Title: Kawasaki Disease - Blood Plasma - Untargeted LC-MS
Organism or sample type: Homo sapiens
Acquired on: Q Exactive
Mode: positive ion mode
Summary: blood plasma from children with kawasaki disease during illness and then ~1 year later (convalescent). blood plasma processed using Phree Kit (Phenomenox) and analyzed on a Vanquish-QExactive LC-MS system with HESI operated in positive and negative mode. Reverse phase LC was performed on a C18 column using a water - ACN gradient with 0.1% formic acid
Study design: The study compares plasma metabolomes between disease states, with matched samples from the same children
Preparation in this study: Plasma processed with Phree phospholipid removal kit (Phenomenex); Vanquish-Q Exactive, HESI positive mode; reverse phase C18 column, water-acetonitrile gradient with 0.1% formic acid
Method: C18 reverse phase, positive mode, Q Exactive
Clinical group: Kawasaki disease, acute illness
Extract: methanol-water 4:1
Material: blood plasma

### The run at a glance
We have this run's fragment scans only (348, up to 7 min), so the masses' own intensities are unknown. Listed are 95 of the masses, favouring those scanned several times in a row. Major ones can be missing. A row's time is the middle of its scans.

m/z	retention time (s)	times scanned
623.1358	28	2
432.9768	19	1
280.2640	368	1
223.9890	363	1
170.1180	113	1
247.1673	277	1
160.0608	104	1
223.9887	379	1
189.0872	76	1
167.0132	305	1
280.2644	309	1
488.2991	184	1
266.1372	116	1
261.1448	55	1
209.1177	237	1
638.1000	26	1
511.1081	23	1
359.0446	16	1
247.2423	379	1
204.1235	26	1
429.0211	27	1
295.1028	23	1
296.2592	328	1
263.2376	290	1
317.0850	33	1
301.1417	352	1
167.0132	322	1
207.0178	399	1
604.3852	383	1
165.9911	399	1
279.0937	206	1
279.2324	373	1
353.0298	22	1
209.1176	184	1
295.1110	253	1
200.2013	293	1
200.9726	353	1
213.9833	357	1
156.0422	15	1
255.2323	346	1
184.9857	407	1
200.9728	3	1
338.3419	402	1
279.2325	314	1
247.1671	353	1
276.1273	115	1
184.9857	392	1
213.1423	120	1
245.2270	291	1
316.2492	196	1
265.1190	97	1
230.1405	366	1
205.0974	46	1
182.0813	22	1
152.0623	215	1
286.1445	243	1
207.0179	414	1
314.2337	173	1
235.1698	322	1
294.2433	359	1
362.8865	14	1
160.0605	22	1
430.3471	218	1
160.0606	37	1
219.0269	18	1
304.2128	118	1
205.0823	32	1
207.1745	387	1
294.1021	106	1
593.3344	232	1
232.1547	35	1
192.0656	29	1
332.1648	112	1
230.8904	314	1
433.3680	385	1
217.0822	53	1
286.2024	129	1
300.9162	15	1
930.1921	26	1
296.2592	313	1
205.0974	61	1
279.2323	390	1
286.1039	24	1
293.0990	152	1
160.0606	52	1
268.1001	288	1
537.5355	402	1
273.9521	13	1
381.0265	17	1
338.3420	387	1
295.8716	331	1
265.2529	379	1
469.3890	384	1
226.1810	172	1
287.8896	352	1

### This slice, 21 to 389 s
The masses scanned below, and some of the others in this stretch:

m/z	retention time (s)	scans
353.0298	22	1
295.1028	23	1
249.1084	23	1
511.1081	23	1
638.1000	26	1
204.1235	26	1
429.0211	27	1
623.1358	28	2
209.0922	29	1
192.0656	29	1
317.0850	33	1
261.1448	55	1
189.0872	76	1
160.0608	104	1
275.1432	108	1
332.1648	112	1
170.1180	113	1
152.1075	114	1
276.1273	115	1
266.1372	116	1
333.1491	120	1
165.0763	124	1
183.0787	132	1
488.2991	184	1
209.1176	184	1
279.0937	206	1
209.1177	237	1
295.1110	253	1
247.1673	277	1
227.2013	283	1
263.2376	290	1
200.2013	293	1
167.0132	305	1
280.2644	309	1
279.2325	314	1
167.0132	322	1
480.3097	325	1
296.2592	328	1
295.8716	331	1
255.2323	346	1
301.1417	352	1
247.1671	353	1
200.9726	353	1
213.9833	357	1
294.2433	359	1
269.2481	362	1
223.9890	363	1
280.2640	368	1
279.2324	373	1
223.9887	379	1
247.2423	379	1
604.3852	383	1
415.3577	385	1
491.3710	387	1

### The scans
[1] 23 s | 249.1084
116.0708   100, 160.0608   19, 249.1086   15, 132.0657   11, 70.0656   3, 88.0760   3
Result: Ion C9H17N2O6+, likely [M+H]+ of C9H16N2O6; structure open. Estimated probability 1.00. Class: Carboxylic acids and derivatives.
Structure candidates for C9H16N2O6 [M+H]+, most likely first: 2-[2-[bis(carboxymethyl)amino]ethyl-methylamino]acetic acid, CN(CCN(CC(=O)O)CC(=O)O)CC(=O)O (0.49) | CC(NCCN(CC(=O)O)CC(=O)O)C(=O)O (in silico) (0.06) | other (0.45)
Annotated peaks: 249.1086 = C9H17N2O6+ (precursor) | 160.0608 = C6H10NO4+ | 132.0657 = C5H10NO3+ | 116.0708 = C5H10NO2+

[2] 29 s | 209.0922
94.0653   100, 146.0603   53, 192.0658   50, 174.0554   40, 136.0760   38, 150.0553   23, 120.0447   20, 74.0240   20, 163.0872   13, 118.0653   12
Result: [M+H]+, C10H12N2O3, Nc1ccccc1C(=O)CC(N)C(=O)O, Kynurenine [level 2] Isomers are not excluded. (Organic oxygen compounds / Organooxygen compounds).
Annotated peaks: 192.0658 = C10H10NO3+ | 174.0554 = C10H8NO2+ | 163.0872 = C9H11N2O+ | 150.0553 = C8H8NO2+ | 146.0603 = C9H8NO+ | 136.0760 = C8H10NO+ from *CC(=O)c1ccccc1N | 120.0447 = C7H6NO+ from *C(=O)c1ccccc1N | 118.0653 = C8H8N+ | 94.0653 = C6H8N+ from *c1ccccc1N | 74.0240 = C2H4NO2+

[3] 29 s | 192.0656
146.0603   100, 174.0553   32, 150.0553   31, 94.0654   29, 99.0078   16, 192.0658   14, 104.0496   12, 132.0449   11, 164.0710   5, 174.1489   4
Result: Elutes with scan 2, and the two masses fit one molecule, C10H12N2O3, as [M+H]+ there and [M+H-NH3]+ here. The ion is then C10H10NO3+.
Annotated peaks: 192.0658 = C10H10NO3+ (precursor) | 174.0553 = C10H8NO2+ | 164.0710 = C9H10NO2+ | 150.0553 = C8H8NO2+ | 146.0603 = C9H8NO+ | 132.0449 = C8H6NO+ | 104.0496 = C7H6N+ | 99.0078 = C4H3O3+ | 94.0654 = C6H8N+

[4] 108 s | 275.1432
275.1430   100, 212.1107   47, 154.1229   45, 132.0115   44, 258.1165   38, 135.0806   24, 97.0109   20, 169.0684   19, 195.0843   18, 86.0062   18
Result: Ion C12H23N2O3S+, likely [M+H]+ of C12H22N2O3S; structure open. Estimated probability 0.81. Class: Carboxylic acids and derivatives.
Structure candidates for C12H22N2O3S [M+H]+, most likely first: NC(=O)CCCCCCCC1NC(C(=O)O)CS1 (in silico) (0.13) | other (0.87)
Annotated peaks: 275.1430 = C12H23N2O3S+ (precursor) | 258.1165 = C12H20NO3S+ | 212.1107 = C11H18NOS+ | 195.0843 = C11H15OS+ | 169.0684 = C9H13OS+ | 154.1229 = C9H16NO+ | 135.0806 = C9H11O+ | 132.0115 = C4H6NO2S+ | 97.0109 = C5H5S+ | 86.0062 = C3H4NS+

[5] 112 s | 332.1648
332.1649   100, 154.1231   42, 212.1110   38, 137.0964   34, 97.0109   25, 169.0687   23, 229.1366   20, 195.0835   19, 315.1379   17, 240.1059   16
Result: Ion C14H26N3O4S+; neutral C14H25N3O4S, RDBE 4; structure open.
Annotated peaks: 332.1649 = C14H26N3O4S+ (precursor) | 315.1379 = C14H23N2O4S+ | 240.1059 = C12H18NO2S+ | 229.1366 = C11H21N2OS+ | 212.1110 = C11H18NOS+ | 195.0835 = C11H15OS+ | 169.0687 = C9H13OS+ | 154.1231 = C9H16NO+ | 137.0964 = C9H13O+ | 97.0109 = C5H5S+

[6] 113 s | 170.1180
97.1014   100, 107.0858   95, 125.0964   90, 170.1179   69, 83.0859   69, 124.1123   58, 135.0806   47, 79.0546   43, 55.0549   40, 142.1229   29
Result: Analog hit: Azelaic acid | O=C(O)CCCCCCCC(=O)O | [M+H-H2O]+ | delta -0.9840 | +HN -O. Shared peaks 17, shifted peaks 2. That gives C9H16NO2+. The link is tentative.
Annotated peaks: 170.1179 = C9H16NO2+ (precursor) | 135.0806 = C9H11O+ | 125.0964 = C8H13O+ | 124.1123 = C8H14N+ | 107.0858 = C8H11+ | 97.1014 = C7H13+ | 83.0859 = C6H11+ | 79.0546 = C6H7+ | 55.0549 = C4H7+

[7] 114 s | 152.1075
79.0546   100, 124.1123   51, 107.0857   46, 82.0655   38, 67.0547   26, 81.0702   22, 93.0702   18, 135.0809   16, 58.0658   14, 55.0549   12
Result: Composition C9H14NO+; not identified further. Estimated probability 0.99.
Annotated peaks: 135.0809 = C9H11O+ | 124.1123 = C8H14N+ | 107.0857 = C8H11+ | 93.0702 = C7H9+ | 82.0655 = C5H8N+ | 81.0702 = C6H9+ | 79.0546 = C6H7+ | 67.0547 = C5H7+ | 58.0658 = C3H8N+ | 55.0549 = C4H7+

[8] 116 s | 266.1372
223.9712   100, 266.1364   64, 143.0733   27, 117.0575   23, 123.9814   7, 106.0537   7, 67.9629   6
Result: Best ion formula, uncertain: C12H21NNaO4+. Another ion of the same compound would help confirm this.

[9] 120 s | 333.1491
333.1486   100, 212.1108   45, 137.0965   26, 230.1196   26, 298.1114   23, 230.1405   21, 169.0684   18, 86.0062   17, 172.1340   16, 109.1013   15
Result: Ion C14H25N2O5S+, likely [M+H]+ of C14H24N2O5S; structure open. Estimated probability 0.88. Class: Carboxylic acids and derivatives.
Structure candidates for C14H24N2O5S [M+H]+, most likely first: O=C(O)CCCCCCCC1NC(C(=O)NCC(=O)O)CS1 (in silico) (0.17) | other (0.83)
Annotated peaks: 333.1486 = C14H25N2O5S+ (precursor) | 298.1114 = C14H20NO4S+ | 212.1108 = C11H18NOS+ | 172.1340 = C9H18NO2+ | 169.0684 = C9H13OS+ | 137.0965 = C9H13O+ | 109.1013 = C8H13+ | 86.0062 = C3H4NS+

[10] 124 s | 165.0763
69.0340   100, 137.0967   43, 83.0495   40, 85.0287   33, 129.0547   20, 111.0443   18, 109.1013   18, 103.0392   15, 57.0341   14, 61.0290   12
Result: Ion C6H13O5+, likely [M+H]+ of C6H12O5; structure open. Estimated probability 0.96. Class: Organooxygen compounds.
Annotated peaks: 129.0547 = C6H9O3+ | 111.0443 = C6H7O2+ | 103.0392 = C4H7O3+ | 85.0287 = C4H5O2+ | 83.0495 = C5H7O+ | 69.0340 = C4H5O+ | 61.0290 = C2H5O2+ | 57.0341 = C3H5O+

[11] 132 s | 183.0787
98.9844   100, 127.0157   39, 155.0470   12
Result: Best structure, with high confidence: Triethyl phosphate, CCOP(=O)(OCC)OCC (C6H15O4P, [M+H]+). Estimated probability 0.98. Class: Organic phosphoric acids and derivatives.
Structure candidates for C6H15O4P [M+H]+, most likely first: Triethyl phosphate, CCOP(=O)(OCC)OCC (0.98) | other (0.02)
Annotated peaks: 155.0470 = C4H12O4P+ | 127.0157 = C2H8O4P+ | 98.9844 = H4O4P+

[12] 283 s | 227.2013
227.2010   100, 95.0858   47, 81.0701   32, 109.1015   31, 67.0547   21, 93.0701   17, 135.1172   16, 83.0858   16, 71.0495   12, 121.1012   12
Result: Ion C14H27O2+, likely [M+H]+ of C14H26O2; structure open. Estimated probability 0.90.
Structure candidates for C14H26O2 [M+H]+, most likely first: oxacyclopentadecan-8-one, O=C1CCCCCCCOCCCCCC1 (0.06) | 14-hydroxytetradec-9-en-2-one, CC(=O)CCCCCCC=CCCCCO (0.05) | tetradeca-5,9-diene-1,14-diol, OCCCCC=CCCC=CCCCCO (0.04) | other (0.85)
Annotated peaks: 227.2010 = C14H27O2+ (precursor) | 121.1012 = C9H13+ | 109.1015 = C8H13+ | 95.0858 = C7H11+ | 93.0701 = C7H9+ | 83.0858 = C6H11+ | 81.0701 = C6H9+ | 71.0495 = C4H7O+ | 67.0547 = C5H7+

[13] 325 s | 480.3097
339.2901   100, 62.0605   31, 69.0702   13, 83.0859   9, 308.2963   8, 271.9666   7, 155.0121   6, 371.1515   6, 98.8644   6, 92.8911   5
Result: Fragments are those of a lysophosphatidylethanolamine. Mass fits LPE 18:1, C23H46NO7P, as [M+H]+.
Annotated peaks: 339.2901 = C21H39O3+ | 308.2963 = C20H38NO+ | 83.0859 = C6H11+ | 69.0702 = C5H9+ | 62.0605 = C2H8NO+

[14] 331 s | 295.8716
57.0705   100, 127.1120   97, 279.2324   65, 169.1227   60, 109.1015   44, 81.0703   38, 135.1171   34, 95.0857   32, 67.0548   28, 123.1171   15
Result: Low-mass fragments fit 95.0857 C7H11+, 81.0703 C6H9+, 67.0548 C5H7+, 57.0705 C4H9+.

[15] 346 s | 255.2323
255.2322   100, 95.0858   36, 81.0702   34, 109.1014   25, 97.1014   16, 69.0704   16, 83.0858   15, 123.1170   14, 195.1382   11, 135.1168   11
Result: Composition C16H31O2+; not identified further. Estimated probability 1.00.
Annotated peaks: 255.2322 = C16H31O2+ (precursor) | 135.1168 = C10H15+ | 123.1170 = C9H15+ | 109.1014 = C8H13+ | 97.1014 = C7H13+ | 95.0858 = C7H11+ | 83.0858 = C6H11+ | 81.0702 = C6H9+ | 69.0704 = C5H9+

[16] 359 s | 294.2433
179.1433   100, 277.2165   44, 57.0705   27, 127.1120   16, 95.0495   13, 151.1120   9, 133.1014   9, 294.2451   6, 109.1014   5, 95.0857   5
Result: Composition C18H32NO2+; not identified further. Estimated probability 0.99.
Annotated peaks: 294.2451 = C18H32NO2+ (precursor) | 277.2165 = C18H29O2+ | 179.1433 = C12H19O+ | 151.1120 = C10H15O+ | 133.1014 = C10H13+ | 127.1120 = C8H15O+ | 109.1014 = C8H13+ | 95.0857 = C7H11+ | 95.0495 = C6H7O+ | 57.0705 = C4H9+

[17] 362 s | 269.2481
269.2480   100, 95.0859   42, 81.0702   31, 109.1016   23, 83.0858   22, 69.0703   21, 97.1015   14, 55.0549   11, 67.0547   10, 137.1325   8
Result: Composition C17H33O2+; not identified further. Estimated probability 1.00.
Annotated peaks: 269.2480 = C17H33O2+ (precursor) | 137.1325 = C10H17+ | 109.1016 = C8H13+ | 97.1015 = C7H13+ | 95.0859 = C7H11+ | 83.0858 = C6H11+ | 81.0702 = C6H9+ | 69.0703 = C5H9+ | 67.0547 = C5H7+ | 55.0549 = C4H7+

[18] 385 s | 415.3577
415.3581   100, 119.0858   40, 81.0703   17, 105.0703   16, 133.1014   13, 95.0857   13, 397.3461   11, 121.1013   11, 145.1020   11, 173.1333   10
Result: Composition C28H47O2+; not identified further. Estimated probability 0.95.
Annotated peaks: 415.3581 = C28H47O2+ (precursor) | 397.3461 = C28H45O+ | 173.1333 = C13H17+ | 145.1020 = C11H13+ | 133.1014 = C10H13+ | 121.1013 = C9H13+ | 119.0858 = C9H11+ | 105.0703 = C8H9+ | 95.0857 = C7H11+ | 81.0703 = C6H9+

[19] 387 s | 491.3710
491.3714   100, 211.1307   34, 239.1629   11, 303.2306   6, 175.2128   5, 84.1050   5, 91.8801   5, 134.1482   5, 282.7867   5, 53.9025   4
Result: Best ion formula, uncertain: C28H52NaO5+. Another ion of the same compound would help confirm this. Estimated probability 0.68.
Annotated peaks: 491.3714 = C28H52NaO5+ (precursor) | 303.2306 = C18H32NaO2+ | 239.1629 = C12H24NaO3+ | 211.1307 = C10H20NaO3+

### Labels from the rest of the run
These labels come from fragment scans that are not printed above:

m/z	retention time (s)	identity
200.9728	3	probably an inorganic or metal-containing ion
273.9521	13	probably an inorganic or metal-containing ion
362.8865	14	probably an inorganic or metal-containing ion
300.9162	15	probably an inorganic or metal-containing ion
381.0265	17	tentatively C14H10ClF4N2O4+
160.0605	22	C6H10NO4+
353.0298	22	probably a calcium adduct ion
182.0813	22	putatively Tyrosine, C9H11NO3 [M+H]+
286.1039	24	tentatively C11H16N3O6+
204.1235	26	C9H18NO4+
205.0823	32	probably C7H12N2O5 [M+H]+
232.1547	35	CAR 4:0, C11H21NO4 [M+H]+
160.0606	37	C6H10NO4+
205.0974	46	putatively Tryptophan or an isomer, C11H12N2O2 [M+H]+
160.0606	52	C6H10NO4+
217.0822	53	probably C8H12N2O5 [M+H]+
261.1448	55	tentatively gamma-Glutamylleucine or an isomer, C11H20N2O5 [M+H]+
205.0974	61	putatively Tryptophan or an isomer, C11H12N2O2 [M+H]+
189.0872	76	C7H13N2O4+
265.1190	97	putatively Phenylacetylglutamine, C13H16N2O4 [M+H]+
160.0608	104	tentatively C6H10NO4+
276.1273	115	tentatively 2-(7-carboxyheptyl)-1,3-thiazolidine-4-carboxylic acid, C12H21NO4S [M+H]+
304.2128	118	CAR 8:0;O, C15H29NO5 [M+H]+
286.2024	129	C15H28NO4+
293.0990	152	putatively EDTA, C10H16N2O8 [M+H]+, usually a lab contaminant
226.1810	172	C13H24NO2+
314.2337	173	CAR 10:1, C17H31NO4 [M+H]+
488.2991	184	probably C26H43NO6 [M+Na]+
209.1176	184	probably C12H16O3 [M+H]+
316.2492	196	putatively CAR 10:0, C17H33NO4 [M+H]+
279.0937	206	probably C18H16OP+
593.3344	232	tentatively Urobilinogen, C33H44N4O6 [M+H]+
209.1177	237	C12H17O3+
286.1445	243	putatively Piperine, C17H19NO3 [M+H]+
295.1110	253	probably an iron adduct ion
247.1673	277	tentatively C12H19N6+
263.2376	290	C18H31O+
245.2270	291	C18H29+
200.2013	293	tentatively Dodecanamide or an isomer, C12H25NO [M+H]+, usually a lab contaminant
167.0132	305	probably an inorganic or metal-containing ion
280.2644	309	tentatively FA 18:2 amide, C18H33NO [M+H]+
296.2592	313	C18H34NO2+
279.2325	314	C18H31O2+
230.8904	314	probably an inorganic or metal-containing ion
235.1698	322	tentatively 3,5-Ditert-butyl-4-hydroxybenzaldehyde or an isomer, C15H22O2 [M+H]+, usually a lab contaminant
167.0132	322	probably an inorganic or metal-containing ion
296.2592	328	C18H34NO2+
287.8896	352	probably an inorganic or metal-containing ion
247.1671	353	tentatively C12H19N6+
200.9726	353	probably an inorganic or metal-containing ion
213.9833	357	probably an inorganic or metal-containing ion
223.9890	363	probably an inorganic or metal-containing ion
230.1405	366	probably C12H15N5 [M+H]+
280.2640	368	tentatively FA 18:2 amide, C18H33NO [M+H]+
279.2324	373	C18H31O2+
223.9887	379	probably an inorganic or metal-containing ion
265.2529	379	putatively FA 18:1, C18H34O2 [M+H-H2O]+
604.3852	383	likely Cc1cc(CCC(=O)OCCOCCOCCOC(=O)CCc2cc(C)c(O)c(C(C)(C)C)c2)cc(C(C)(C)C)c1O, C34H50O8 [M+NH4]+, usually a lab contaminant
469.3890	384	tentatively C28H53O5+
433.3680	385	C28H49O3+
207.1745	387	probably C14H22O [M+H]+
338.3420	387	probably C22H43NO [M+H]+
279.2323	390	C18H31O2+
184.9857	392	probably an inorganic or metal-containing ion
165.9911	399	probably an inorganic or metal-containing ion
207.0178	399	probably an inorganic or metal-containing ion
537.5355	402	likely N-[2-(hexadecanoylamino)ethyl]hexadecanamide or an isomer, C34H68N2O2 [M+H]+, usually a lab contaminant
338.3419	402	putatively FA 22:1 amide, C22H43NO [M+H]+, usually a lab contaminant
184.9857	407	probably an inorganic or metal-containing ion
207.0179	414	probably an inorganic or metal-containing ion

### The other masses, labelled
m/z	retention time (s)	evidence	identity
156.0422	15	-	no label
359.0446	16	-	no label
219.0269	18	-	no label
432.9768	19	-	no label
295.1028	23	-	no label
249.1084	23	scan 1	probably C9H16N2O6 [M+H]+
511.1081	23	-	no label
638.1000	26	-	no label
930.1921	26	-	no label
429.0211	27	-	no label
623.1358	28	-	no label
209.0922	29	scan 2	putatively Kynurenine, C10H12N2O3 [M+H]+
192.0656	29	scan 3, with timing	probably [M+H-NH3]+ of the molecule that gives 209.0922 (putatively Kynurenine)
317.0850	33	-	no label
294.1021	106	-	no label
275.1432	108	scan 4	probably C12H22N2O3S [M+H]+
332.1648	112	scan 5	C14H26N3O4S+
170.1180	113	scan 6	C9H16NO2+
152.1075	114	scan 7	C9H14NO+
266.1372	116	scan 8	tentatively C12H21NNaO4+
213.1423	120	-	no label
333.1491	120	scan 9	probably C14H24N2O5S [M+H]+
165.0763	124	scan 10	probably C6H12O5 [M+H]+
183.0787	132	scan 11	Triethyl phosphate, C6H15O4P [M+H]+, usually a lab contaminant
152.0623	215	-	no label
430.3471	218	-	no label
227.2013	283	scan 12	probably C14H26O2 [M+H]+
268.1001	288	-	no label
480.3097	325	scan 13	LPE 18:1, C23H46NO7P [M+H]+
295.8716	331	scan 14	no label
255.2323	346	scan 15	C16H31O2+
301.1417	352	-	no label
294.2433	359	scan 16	C18H32NO2+
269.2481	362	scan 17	C17H33O2+
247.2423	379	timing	probably [M+H-2H2O]+ of the molecule that gives 265.2529 (putatively FA 18:1)
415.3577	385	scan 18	C28H47O2+
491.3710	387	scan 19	tentatively C28H52NaO5+

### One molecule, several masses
- At 29 s, 2 masses probably come from one molecule, putatively Kynurenine (C10H12N2O3): 209.0922 [M+H]+ and 192.0656 [M+H-NH3]+.
- At 379 s, 2 masses probably come from one molecule, putatively FA 18:1 (C18H34O2): 265.2529 [M+H-H2O]+ and 247.2423 [M+H-2H2O]+.